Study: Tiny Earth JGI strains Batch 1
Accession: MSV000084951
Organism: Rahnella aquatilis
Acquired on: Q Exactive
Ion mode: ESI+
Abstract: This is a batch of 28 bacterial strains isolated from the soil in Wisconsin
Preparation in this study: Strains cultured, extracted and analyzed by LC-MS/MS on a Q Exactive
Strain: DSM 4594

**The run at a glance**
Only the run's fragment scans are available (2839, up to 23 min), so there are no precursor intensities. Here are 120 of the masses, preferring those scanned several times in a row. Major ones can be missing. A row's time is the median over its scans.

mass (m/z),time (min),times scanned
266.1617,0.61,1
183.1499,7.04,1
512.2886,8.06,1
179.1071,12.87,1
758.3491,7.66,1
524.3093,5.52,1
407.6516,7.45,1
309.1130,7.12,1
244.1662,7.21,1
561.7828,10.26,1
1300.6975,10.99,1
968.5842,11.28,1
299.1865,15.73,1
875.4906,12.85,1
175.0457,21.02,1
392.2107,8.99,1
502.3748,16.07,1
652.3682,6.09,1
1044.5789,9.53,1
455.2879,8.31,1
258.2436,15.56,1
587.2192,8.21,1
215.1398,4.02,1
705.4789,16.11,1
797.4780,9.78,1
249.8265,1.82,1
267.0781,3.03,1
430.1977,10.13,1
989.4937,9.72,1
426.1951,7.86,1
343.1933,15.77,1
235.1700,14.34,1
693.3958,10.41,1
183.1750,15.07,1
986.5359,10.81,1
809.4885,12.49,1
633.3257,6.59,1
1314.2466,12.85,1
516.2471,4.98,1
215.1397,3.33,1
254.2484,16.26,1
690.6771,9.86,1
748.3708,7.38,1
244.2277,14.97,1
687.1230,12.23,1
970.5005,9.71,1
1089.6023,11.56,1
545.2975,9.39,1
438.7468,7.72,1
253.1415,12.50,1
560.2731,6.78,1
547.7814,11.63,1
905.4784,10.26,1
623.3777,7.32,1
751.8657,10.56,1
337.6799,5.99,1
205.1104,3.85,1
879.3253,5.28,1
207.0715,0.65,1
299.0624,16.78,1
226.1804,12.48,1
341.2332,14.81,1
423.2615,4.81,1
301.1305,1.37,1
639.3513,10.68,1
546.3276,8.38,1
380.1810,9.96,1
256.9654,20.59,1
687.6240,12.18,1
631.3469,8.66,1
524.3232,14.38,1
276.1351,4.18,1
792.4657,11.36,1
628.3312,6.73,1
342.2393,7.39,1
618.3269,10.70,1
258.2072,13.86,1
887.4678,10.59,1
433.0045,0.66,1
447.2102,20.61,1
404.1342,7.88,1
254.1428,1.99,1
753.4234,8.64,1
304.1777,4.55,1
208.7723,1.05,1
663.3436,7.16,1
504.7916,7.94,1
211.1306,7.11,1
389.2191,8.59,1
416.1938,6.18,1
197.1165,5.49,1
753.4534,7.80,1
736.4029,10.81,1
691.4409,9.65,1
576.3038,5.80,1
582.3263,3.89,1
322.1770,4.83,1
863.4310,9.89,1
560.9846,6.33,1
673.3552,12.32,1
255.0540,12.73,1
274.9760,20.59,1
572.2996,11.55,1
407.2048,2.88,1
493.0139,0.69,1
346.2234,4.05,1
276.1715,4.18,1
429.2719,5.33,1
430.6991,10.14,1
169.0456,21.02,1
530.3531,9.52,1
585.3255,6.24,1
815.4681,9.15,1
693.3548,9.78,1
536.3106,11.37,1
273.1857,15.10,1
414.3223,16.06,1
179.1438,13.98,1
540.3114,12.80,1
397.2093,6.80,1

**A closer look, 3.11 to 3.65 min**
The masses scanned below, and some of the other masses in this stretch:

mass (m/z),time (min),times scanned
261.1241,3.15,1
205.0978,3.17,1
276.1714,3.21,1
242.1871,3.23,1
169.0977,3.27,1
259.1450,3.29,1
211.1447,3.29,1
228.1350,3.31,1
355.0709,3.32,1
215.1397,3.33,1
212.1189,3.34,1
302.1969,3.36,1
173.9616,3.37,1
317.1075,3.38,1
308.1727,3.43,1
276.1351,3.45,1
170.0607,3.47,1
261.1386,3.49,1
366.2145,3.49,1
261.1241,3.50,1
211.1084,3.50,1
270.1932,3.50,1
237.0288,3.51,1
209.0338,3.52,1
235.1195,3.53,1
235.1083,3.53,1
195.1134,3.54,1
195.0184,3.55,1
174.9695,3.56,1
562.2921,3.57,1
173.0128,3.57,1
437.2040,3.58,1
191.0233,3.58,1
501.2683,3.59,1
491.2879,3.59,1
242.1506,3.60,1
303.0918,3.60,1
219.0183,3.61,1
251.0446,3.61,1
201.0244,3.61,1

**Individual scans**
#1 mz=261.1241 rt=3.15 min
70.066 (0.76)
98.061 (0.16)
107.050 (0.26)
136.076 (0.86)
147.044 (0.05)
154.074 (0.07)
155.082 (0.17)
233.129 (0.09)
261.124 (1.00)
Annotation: Level 2: cyclo(tyrosyl-prolyl) | C14H16N2O3 | [M+H]+ | C1(O)=NC(Cc2ccc(O)cc2)C(=O)N2CCCC12.
Peak assignments: 261.124 C14H17N2O3+ precursor; 233.129 C13H17N2O2+ (CO lost); 155.082 C7H11N2O2+ (*C1N=C(O)C2CCCN2C1=O); 147.044 C9H7O2+ (C5H10N2O lost); 136.076 C8H10NO+ tyrosine immonium; 107.050 C7H7O+ hydroxybenzyl; 98.061 C5H8NO+ (C9H9NO2 lost); 70.066 C4H8N+ pyrrolinium (proline/pyrrolidine immonium)

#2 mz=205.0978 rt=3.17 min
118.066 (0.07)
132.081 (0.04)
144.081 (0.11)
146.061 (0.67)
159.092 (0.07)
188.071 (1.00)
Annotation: Level 2: Tryptophan | C11H12N2O2 | [M+H]+ | NC(Cc1c[nH]c2ccccc12)C(=O)O Alternative with the same formula: O=C(O)CNCc1c[nH]c2ccccc12.
Peak assignments: 188.071 C11H10NO2+ (NH3 lost); 159.092 C10H11N2+ (CH2O2 lost); 146.061 C9H8NO+ (C2H5NO lost); 144.081 C10H10N+ (CH3NO2 lost); 132.081 C9H10N+ (C2H3NO2 lost); 118.066 C8H8N+ (C3H5NO2 lost)

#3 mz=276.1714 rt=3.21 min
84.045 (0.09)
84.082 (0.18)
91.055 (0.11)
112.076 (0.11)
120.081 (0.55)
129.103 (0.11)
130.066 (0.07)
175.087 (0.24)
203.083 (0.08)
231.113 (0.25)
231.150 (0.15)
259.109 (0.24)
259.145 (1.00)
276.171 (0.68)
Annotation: Best ion formula, uncertain: C15H22N3O2+.
Possible structures for C15H21N3O2 [M+H]+ (probability): 3-(4-aminobutyl)-6-benzylpiperazine-2,5-dione, NCCCCC1NC(=O)C(Cc2ccccc2)NC1=O, p=0.38; something else, p=0.62
Peak assignments: 276.171 C15H22N3O2+ precursor; 259.145 C15H19N2O2+ (NH3 lost); 231.150 C14H19N2O+ (CH3NO lost); 231.113 C13H15N2O2+ (C2H7N lost); 203.083 C11H11N2O2+ (C4H11N lost); 175.087 C10H11N2O+ (C5H11NO lost); 130.066 C9H8N+ (C6H14N2O2 lost); 129.103 C6H13N2O+ (C9H9NO lost); 120.081 C8H10N+ (C7H12N2O2 lost); 112.076 C6H10NO+ (C9H12N2O lost); 91.055 C7H7+ (C8H15N3O2 lost); 84.082 C5H10N+ (C10H12N2O2 lost); 84.045 C4H6NO+ (C11H16N2O lost)

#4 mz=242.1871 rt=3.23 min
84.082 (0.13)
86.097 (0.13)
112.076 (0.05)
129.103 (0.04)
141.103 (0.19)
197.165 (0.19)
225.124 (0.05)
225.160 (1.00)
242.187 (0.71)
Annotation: Ion C12H24N3O2+, likely [M+H]+ of C12H23N3O2; structure open.
Possible structures for C12H23N3O2 [M+H]+ (probability): 3-(4-aminobutyl)-6-(2-methylpropyl)piperazine-2,5-dione, CC(C)CC1NC(=O)C(CCCCN)NC1=O, p=0.34; 3-(4-aminobutyl)-6-[(2S)-butan-2-yl]piperazine-2,5-dione, CCC(C)C1NC(=O)C(CCCCN)NC1=O (in silico), p=0.10; something else, p=0.56
Peak assignments: 242.187 C12H24N3O2+ precursor; 225.160 C12H21N2O2+ (NH3 lost); 197.165 C11H21N2O+ (CH3NO lost); 141.103 C7H13N2O+ (C5H11NO lost); 129.103 C6H13N2O+ (C6H11NO lost); 112.076 C6H10NO+ (C6H14N2O lost); 86.097 C5H12N+ (C7H12N2O2 lost); 84.082 C5H10N+ (C7H14N2O2 lost)

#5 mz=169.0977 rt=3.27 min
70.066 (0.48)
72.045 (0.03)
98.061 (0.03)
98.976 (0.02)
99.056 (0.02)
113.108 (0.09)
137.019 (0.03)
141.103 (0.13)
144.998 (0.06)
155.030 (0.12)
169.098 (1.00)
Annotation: Composition C8H13N2O2+; not identified further. Possibly formed in the source.
Peak assignments: 169.098 C8H13N2O2+ precursor; 141.103 C7H13N2O+ (CO lost); 113.108 C6H13N2+ (C2O2 lost); 99.056 C4H7N2O+ (C4H6O lost); 98.061 C5H8NO+ (C3H5NO lost); 72.045 C3H6NO+ (C5H7NO lost); 70.066 C4H8N+ (C4H5NO2 lost)

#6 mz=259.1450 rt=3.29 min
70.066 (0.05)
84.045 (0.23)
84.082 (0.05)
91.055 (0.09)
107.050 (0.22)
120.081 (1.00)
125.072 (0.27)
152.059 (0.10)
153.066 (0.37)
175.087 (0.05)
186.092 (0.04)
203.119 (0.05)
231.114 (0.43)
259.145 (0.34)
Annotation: Composition C15H19N2O2+; not identified further.
Peak assignments: 259.145 C15H19N2O2+ precursor; 231.114 C13H15N2O2+ (C2H4 lost); 203.119 C12H15N2O+ (C3H4O lost); 186.092 C12H12NO+ (C3H7NO lost); 175.087 C10H11N2O+ (C5H8O lost); 153.066 C7H9N2O2+ (C8H10 lost); 152.059 C7H8N2O2+•; 125.072 C6H9N2O+ (C9H10O lost); 120.081 C8H10N+ (C7H9NO2 lost); 107.050 C7H7O+ (C8H12N2O lost); 91.055 C7H7+ (C8H12N2O2 lost); 84.082 C5H10N+ (C10H9NO2 lost); 84.045 C4H6NO+ (C11H13NO lost); 70.066 C4H8N+ (C11H11NO2 lost)

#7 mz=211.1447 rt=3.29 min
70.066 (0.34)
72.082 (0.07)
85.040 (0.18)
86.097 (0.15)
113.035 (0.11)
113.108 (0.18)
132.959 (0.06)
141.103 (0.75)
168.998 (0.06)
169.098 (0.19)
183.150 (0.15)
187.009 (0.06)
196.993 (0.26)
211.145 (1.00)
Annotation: Ion C11H19N2O2+, likely [M+H]+ of C11H18N2O2; structure open.
Possible structures for C11H18N2O2 [M+H]+ (probability): Cyclo(proline-leucine), CC(C)CC1NC(=O)C2CCCN2C1=O, p=0.22; something else, p=0.78
Peak assignments: 211.145 C11H19N2O2+ precursor; 183.150 C10H19N2O+ (CO lost); 169.098 C8H13N2O2+ (C3H6 lost); 141.103 C7H13N2O+ (C4H6O lost); 113.108 C6H13N2+ (C5H6O2 lost); 113.035 C4H5N2O2+ (C7H14 lost); 86.097 C5H12N+ (C6H7NO2 lost); 85.040 C3H5N2O+ (C8H14O lost); 72.082 C4H10N+ (C7H9NO2 lost); 70.066 C4H8N+ (C7H11NO2 lost)

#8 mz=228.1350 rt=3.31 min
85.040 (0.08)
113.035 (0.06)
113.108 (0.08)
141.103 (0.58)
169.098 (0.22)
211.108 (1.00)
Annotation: Ion C10H18N3O3+, likely [M+H]+ of C10H17N3O3; structure open.
Possible structures for C10H17N3O3 [M+H]+ (probability): Cordycedipeptide A, CCC(C)C1NC(=O)C(CC(N)=O)NC1=O, p=0.39; CC(C)CC1NC(=O)C(CC(N)=O)NC1=O, p=0.20; something else, p=0.41
Peak assignments: 211.108 C10H15N2O3+ (NH3 lost); 169.098 C8H13N2O2+ (C2H5NO lost); 141.103 C7H13N2O+ (C3H5NO2 lost); 113.108 C6H13N2+ (C4H5NO3 lost); 113.035 C4H5N2O2+ (C6H13NO lost); 85.040 C3H5N2O+ (C7H13NO2 lost)

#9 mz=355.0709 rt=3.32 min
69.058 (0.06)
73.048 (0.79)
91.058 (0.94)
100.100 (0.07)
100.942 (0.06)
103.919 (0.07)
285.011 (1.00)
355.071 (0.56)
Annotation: Reads as siloxane background ion.

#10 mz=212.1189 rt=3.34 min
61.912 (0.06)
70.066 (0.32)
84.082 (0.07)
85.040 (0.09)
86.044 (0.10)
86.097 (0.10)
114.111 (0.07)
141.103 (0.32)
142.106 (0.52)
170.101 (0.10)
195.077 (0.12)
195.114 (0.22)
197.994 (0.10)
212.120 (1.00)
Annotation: Low-mass fragments fit 86.097 C5H12N+. Possible markers: 86.097 (leucine or isoleucine immonium).

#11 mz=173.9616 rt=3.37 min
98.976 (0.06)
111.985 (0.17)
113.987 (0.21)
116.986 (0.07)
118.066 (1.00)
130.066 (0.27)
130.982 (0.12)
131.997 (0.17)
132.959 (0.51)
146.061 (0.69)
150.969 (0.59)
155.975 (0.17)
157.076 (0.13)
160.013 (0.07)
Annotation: Reads as inorganic or metal-containing ion.

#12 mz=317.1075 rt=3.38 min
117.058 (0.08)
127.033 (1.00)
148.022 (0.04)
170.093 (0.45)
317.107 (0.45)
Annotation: Formula C15H16N4O2S ([M+H]+), rings plus double bonds: 10. No structure assigned.
Peak assignments: 317.107 C15H17N4O2S+ precursor; 170.093 C7H12N3O2+ (C8H5NS lost); 148.022 C8H6NS+ (C7H11N3O2 lost); 127.033 C5H7N2S+ (C10H10N2O2 lost)

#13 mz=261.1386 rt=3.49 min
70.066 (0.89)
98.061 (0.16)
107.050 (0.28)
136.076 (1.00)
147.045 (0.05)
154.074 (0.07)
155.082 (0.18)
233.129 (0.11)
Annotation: Low-mass fragments fit 155.082 C7H11N2O2+, 98.061 C5H8NO+.

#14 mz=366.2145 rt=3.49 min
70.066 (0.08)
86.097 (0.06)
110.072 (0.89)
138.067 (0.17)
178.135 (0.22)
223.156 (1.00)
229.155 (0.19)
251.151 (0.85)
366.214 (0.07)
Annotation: Ion C17H28N5O4+, likely [M+H]+ of C17H27N5O4; structure open.
Possible structures for C17H27N5O4 [M+H]+ (probability): CCC(C)C(NC(=O)C(N)Cc1cnc[nH]1)C(=O)N1CCCC1C(=O)O, p=0.17; CC(C)CC(NC(=O)C(N)Cc1cnc[nH]1)C(=O)N1CCCC1C(=O)O, p=0.16; something else, p=0.67
Peak assignments: 366.214 C17H28N5O4+ precursor; 251.151 C12H19N4O2+ (C5H9NO2 lost); 229.155 C11H21N2O3+ (C6H7N3O lost); 223.156 C11H19N4O+ (C6H9NO3 lost); 178.135 C10H16N3+ (C7H12N2O4 lost); 138.067 C6H8N3O+; 110.072 C5H8N3+; 86.097 C5H12N+; 70.066 C4H8N+

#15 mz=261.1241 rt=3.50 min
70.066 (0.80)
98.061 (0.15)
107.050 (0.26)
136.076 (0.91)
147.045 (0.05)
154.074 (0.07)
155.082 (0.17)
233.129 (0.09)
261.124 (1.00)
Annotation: [M+H]+, C14H16N2O3, O=C1C(Cc2ccc(O)cc2)N=C(O)C2CCCN12, cyclo(tyrosyl-prolyl) [level 2] Regioisomers cannot be ruled out by MS2.
Peak assignments: 261.124 C14H17N2O3+ precursor; 233.129 C13H17N2O2+ (CO lost); 155.082 C7H11N2O2+ (*C1N=C(O)C2CCCN2C1=O); 147.045 C9H7O2+ (C5H10N2O lost); 136.076 C8H10NO+ tyrosine immonium; 107.050 C7H7O+ hydroxybenzyl; 98.061 C5H8NO+ (C9H9NO2 lost); 70.066 C4H8N+ pyrrolinium (proline/pyrrolidine immonium)

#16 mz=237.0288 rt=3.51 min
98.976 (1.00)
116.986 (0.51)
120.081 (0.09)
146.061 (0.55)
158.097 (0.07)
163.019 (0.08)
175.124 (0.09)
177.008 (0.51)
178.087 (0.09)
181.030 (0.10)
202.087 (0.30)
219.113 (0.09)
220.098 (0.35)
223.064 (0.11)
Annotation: Reads as calcium adduct ion (CaC7H12NO4Na+).

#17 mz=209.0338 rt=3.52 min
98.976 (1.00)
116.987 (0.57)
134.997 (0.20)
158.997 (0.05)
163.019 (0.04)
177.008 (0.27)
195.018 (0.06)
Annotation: Reads as calcium adduct ion (CaC5H13O6+).

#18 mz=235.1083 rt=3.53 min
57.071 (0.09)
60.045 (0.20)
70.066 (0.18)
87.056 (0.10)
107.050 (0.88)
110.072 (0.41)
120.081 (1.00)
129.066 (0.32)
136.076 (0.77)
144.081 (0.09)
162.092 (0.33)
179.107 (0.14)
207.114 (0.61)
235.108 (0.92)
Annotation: Ion C12H15N2O3+, likely [M+H]+ of C12H14N2O3; structure open. Class: Carboxylic acids and derivatives.
Possible structures for C12H14N2O3 [M+H]+ (probability): cyclo(L-Tyr-Ala), CC1NC(=O)C(Cc2ccc(O)cc2)NC1=O, p=0.42; CYCLO(-PHE-SER), O=C1NC(Cc2ccccc2)C(=O)NC1CO, p=0.03; something else, p=0.55
Peak assignments: 235.108 C12H15N2O3+ precursor; 207.114 C11H15N2O2+ (CO lost); 179.107 C11H15O2+ (CN2O lost); 162.092 C10H12NO+ (C2H3NO2 lost); 144.081 C10H10N+ (C2H5NO3 lost); 136.076 C8H10NO+ (C4H5NO2 lost); 129.066 C5H9N2O2+ (C7H6O lost); 120.081 C8H10N+ (C4H5NO3 lost); 107.050 C7H7O+ (C5H8N2O2 lost); 87.056 C3H7N2O+ (C9H8O2 lost); 70.066 C4H8N+ (C8H7NO3 lost); 60.045 C2H6NO+ (C10H9NO2 lost); 57.071 C4H9+ (C8H6N2O3 lost)

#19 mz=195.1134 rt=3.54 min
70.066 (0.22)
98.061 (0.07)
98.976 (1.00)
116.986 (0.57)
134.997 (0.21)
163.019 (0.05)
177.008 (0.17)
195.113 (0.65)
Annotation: Best ion formula, uncertain: C10H15N2O2+. Some main peaks are unassigned, so the spectrum may be mixed.

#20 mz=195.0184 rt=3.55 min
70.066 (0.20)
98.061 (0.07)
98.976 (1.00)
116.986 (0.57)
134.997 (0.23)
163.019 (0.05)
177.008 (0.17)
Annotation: Reads as calcium adduct ion (CaC4H11O6+).

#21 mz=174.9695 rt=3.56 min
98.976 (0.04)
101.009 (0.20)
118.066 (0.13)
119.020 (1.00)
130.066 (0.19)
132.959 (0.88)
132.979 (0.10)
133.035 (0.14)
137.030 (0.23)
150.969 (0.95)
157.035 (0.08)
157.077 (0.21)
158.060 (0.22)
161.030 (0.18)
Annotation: Reads as iron adduct ion (FeC4H7O4+).

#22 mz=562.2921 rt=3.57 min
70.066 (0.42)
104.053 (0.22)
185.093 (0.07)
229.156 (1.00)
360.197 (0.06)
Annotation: Ion C24H44N5O8S+, likely [M+H]+ of C24H43N5O8S; structure open.
Possible structures for C24H43N5O8S [M+H]+ (probability): CSCCC(NC(=O)C(NC(=O)C(N)C(C)O)C(C)O)C(=O)N1CCCC1C(=O)NC(CC(C)C)C(=O)O (in silico), p=0.07; CCC(C)C(NC(=O)C1CCCN1C(=O)C(CCSC)NC(=O)C(NC(=O)C(N)C(C)O)C(C)O)C(=O)O (in silico), p=0.05; something else, p=0.88
Peak assignments: 360.197 C16H30N3O4S+; 229.156 C11H21N2O3+; 185.093 C8H13N2O3+; 104.053 C4H10NS+; 70.066 C4H8N+

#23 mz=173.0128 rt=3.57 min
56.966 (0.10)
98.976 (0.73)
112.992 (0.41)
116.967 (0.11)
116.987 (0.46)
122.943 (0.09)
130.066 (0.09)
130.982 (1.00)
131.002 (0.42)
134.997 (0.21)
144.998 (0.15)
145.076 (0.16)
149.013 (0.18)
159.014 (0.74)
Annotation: Losses from the precursor: C2H2O to 131.002, C2H4O2 to 112.992.

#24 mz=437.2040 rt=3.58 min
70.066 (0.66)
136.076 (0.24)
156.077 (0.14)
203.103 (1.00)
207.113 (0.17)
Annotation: Ion C20H29N4O7+, likely [M+H]+ of C20H28N4O7; structure open. Class: Polypeptides.
Possible structures for C20H28N4O7 [M+H]+ (probability): CC(NC(=O)C(N)Cc1ccc(O)cc1)C(=O)N1CCCC1C(=O)NC(CO)C(=O)O (in silico), p=0.10; CC(N)C(=O)NC(Cc1ccc(O)cc1)C(=O)N1CCCC1C(=O)NC(CO)C(=O)O (in silico), p=0.06; something else, p=0.84
Peak assignments: 207.113 C11H15N2O2+; 203.103 C8H15N2O4+; 156.077 C6H10N3O2+; 136.076 C8H10NO+; 70.066 C4H8N+

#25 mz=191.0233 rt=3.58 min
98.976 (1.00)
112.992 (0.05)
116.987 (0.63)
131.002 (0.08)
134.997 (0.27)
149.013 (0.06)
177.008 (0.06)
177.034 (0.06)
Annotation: Reads as calcium adduct ion (CaC5H11O5+).

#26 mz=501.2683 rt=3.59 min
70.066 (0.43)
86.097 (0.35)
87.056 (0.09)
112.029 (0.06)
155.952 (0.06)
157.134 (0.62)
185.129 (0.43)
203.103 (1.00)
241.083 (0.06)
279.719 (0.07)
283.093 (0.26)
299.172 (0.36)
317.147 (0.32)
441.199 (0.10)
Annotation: Ion C21H37N6O8+, likely [M+H]+ of C21H36N6O8; structure open.
Possible structures for C21H36N6O8 [M+H]+ (probability): CC(C)CC(NC(=O)C(C)N)C(=O)NC(CC(N)=O)C(=O)N1CCCC1C(=O)NC(CO)C(=O)O (in silico), p=0.16; CC(C)CC(NC(=O)C(C)N)C(=O)NC(CC(N)=O)C(=O)NC(CO)C(=O)N1CCCC1C(=O)O, p=0.03; something else, p=0.81
Peak assignments: 441.199 C19H29N4O8+ (C2H8N2 lost); 317.147 C12H21N4O6+ (C9H16N2O2 lost); 299.172 C13H23N4O4+; 283.093 C12H15N2O6+; 203.103 C8H15N2O4+; 185.129 C9H17N2O2+; 157.134 C8H17N2O+; 87.056 C3H7N2O+; 86.097 C5H12N+; 70.066 C4H8N+

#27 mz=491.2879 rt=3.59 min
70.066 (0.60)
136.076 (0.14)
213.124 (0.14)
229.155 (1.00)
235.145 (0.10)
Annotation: Best ion formula, uncertain: C25H39N4O6+.
Peak assignments: 235.145 C13H19N2O2+; 229.155 C11H21N2O3+; 213.124 C10H17N2O3+; 136.076 C8H10NO+; 70.066 C4H8N+

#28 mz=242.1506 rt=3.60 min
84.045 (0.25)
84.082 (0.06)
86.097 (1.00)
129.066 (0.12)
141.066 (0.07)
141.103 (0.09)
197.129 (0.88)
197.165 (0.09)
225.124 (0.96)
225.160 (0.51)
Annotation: Tentatively CC(C)CC1NC(=O)C(CCC(N)=O)NC1=O or a related isomer (C11H19N3O3, [M+H]+). Class: Carboxylic acids and derivatives.
Peak assignments: 225.124 C11H17N2O3+ (NH3 lost); 197.129 C10H17N2O2+ (CH3NO lost); 141.103 C7H13N2O+ (C4H7NO2 lost); 141.066 C6H9N2O2+ (C5H11NO lost); 129.066 C5H9N2O2+ (C6H11NO lost); 86.097 C5H12N+ (C6H8N2O3 lost); 84.082 C5H10N+ (C6H10N2O3 lost); 84.045 C4H6NO+ (C7H14N2O2 lost)

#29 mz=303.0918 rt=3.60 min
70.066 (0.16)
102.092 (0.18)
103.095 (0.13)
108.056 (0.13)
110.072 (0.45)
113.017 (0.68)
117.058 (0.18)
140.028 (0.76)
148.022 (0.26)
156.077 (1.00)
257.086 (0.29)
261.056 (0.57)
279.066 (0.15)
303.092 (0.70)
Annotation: Best ion formula, uncertain: C14H15N4O2S+.
Peak assignments: 303.092 C14H15N4O2S+ precursor; 257.086 C13H13N4S+ (CH2O2 lost); 156.077 C6H10N3O2+ (C8H5NS lost); 148.022 C8H6NS+ (C6H9N3O2 lost); 140.028 C5H6N3S+ (C9H9NO2 lost); 117.058 C8H7N+•; 113.017 C4H5N2S+ (C10H10N2O2 lost); 110.072 C5H8N3+ (C9H7NO2S lost); 108.056 C5H6N3+ (C9H9NO2S lost); 70.066 C4H8N+

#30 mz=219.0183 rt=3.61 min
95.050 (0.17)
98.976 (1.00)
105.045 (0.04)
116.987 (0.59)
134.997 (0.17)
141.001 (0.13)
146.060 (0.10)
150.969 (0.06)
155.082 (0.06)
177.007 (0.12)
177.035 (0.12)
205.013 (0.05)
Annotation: Formula candidates: C4H13O6P2+ 0.12. Losses from the precursor: C2H2O to 177.007.

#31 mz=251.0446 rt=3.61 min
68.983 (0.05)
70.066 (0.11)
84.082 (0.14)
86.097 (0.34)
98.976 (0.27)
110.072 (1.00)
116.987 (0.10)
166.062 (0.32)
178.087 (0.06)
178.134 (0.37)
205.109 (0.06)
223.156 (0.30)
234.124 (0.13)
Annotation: Low-mass fragments fit 110.072 C5H8N3+, 86.097 C5H12N+, 70.066 C4H8N+. Possible markers: 110.072 (histidine immonium), 86.097 (leucine or isoleucine immonium).

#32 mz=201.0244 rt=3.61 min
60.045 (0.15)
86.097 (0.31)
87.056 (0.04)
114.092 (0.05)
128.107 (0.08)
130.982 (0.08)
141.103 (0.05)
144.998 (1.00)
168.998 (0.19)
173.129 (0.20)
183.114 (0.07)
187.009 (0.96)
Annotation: Losses from the precursor: CH4O to 168.998.

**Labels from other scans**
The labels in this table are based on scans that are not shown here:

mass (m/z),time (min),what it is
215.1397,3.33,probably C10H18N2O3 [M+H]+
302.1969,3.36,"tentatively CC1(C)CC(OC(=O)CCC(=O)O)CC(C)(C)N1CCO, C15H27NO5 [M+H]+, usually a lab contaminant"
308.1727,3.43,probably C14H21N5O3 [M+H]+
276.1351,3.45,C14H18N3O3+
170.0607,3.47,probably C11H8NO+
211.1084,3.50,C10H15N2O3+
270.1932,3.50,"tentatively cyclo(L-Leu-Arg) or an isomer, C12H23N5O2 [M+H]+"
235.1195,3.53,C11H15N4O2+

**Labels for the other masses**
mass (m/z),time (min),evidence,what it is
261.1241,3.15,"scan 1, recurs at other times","putatively cyclo(tyrosyl-prolyl), C14H16N2O3 [M+H]+ (perhaps background, or a peak's tail)"
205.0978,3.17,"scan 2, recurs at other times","putatively Tryptophan or an isomer, C11H12N2O2 [M+H]+ (perhaps background, or a peak's tail)"
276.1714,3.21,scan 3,tentatively C15H22N3O2+
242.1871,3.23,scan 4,probably C12H23N3O2 [M+H]+
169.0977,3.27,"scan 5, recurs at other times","C8H13N2O2+ (perhaps background, or a peak's tail)"
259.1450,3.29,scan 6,C15H19N2O2+
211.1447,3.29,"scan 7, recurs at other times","probably C11H18N2O2 [M+H]+ (perhaps background, or a peak's tail)"
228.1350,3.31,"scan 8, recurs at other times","probably C10H17N3O3 [M+H]+ (perhaps background, or a peak's tail)"
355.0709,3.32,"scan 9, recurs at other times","probably a siloxane background ion (perhaps background, or a peak's tail)"
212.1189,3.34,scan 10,unknown
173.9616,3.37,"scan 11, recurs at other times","probably an inorganic or metal-containing ion (perhaps background, or a peak's tail)"
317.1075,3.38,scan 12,probably C15H16N4O2S [M+H]+
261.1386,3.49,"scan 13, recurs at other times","unknown (perhaps background, or a peak's tail)"
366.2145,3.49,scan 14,probably C17H27N5O4 [M+H]+
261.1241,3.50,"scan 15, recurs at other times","putatively cyclo(tyrosyl-prolyl), C14H16N2O3 [M+H]+ (perhaps background, or a peak's tail)"
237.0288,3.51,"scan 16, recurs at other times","probably a calcium adduct ion (perhaps background, or a peak's tail)"
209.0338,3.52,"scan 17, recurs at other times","probably a calcium adduct ion (perhaps background, or a peak's tail)"
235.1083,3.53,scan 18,probably C12H14N2O3 [M+H]+
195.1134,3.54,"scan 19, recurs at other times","tentatively C10H15N2O2+ (the spectrum may be mixed) (perhaps background, or a peak's tail)"
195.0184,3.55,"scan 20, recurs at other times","probably a calcium adduct ion (perhaps background, or a peak's tail)"
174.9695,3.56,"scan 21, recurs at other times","probably an iron adduct ion (perhaps background, or a peak's tail)"
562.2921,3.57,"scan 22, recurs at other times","probably C24H43N5O8S [M+H]+ (perhaps background, or a peak's tail)"
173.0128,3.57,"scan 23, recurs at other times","unknown (perhaps background, or a peak's tail)"
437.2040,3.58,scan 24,probably C20H28N4O7 [M+H]+
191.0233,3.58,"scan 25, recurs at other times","probably a calcium adduct ion (perhaps background, or a peak's tail)"
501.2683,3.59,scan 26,probably C21H36N6O8 [M+H]+
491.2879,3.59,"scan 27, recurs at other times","tentatively C25H39N4O6+ (perhaps background, or a peak's tail)"
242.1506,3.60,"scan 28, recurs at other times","tentatively CC(C)CC1NC(=O)C(CCC(N)=O)NC1=O or an isomer, C11H19N3O3 [M+H]+ (perhaps background, or a peak's tail)"
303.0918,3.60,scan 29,tentatively C14H15N4O2S+
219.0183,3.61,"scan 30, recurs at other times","unknown (perhaps background, or a peak's tail)"
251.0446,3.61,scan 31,unknown
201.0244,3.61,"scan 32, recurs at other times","unknown (perhaps background, or a peak's tail)"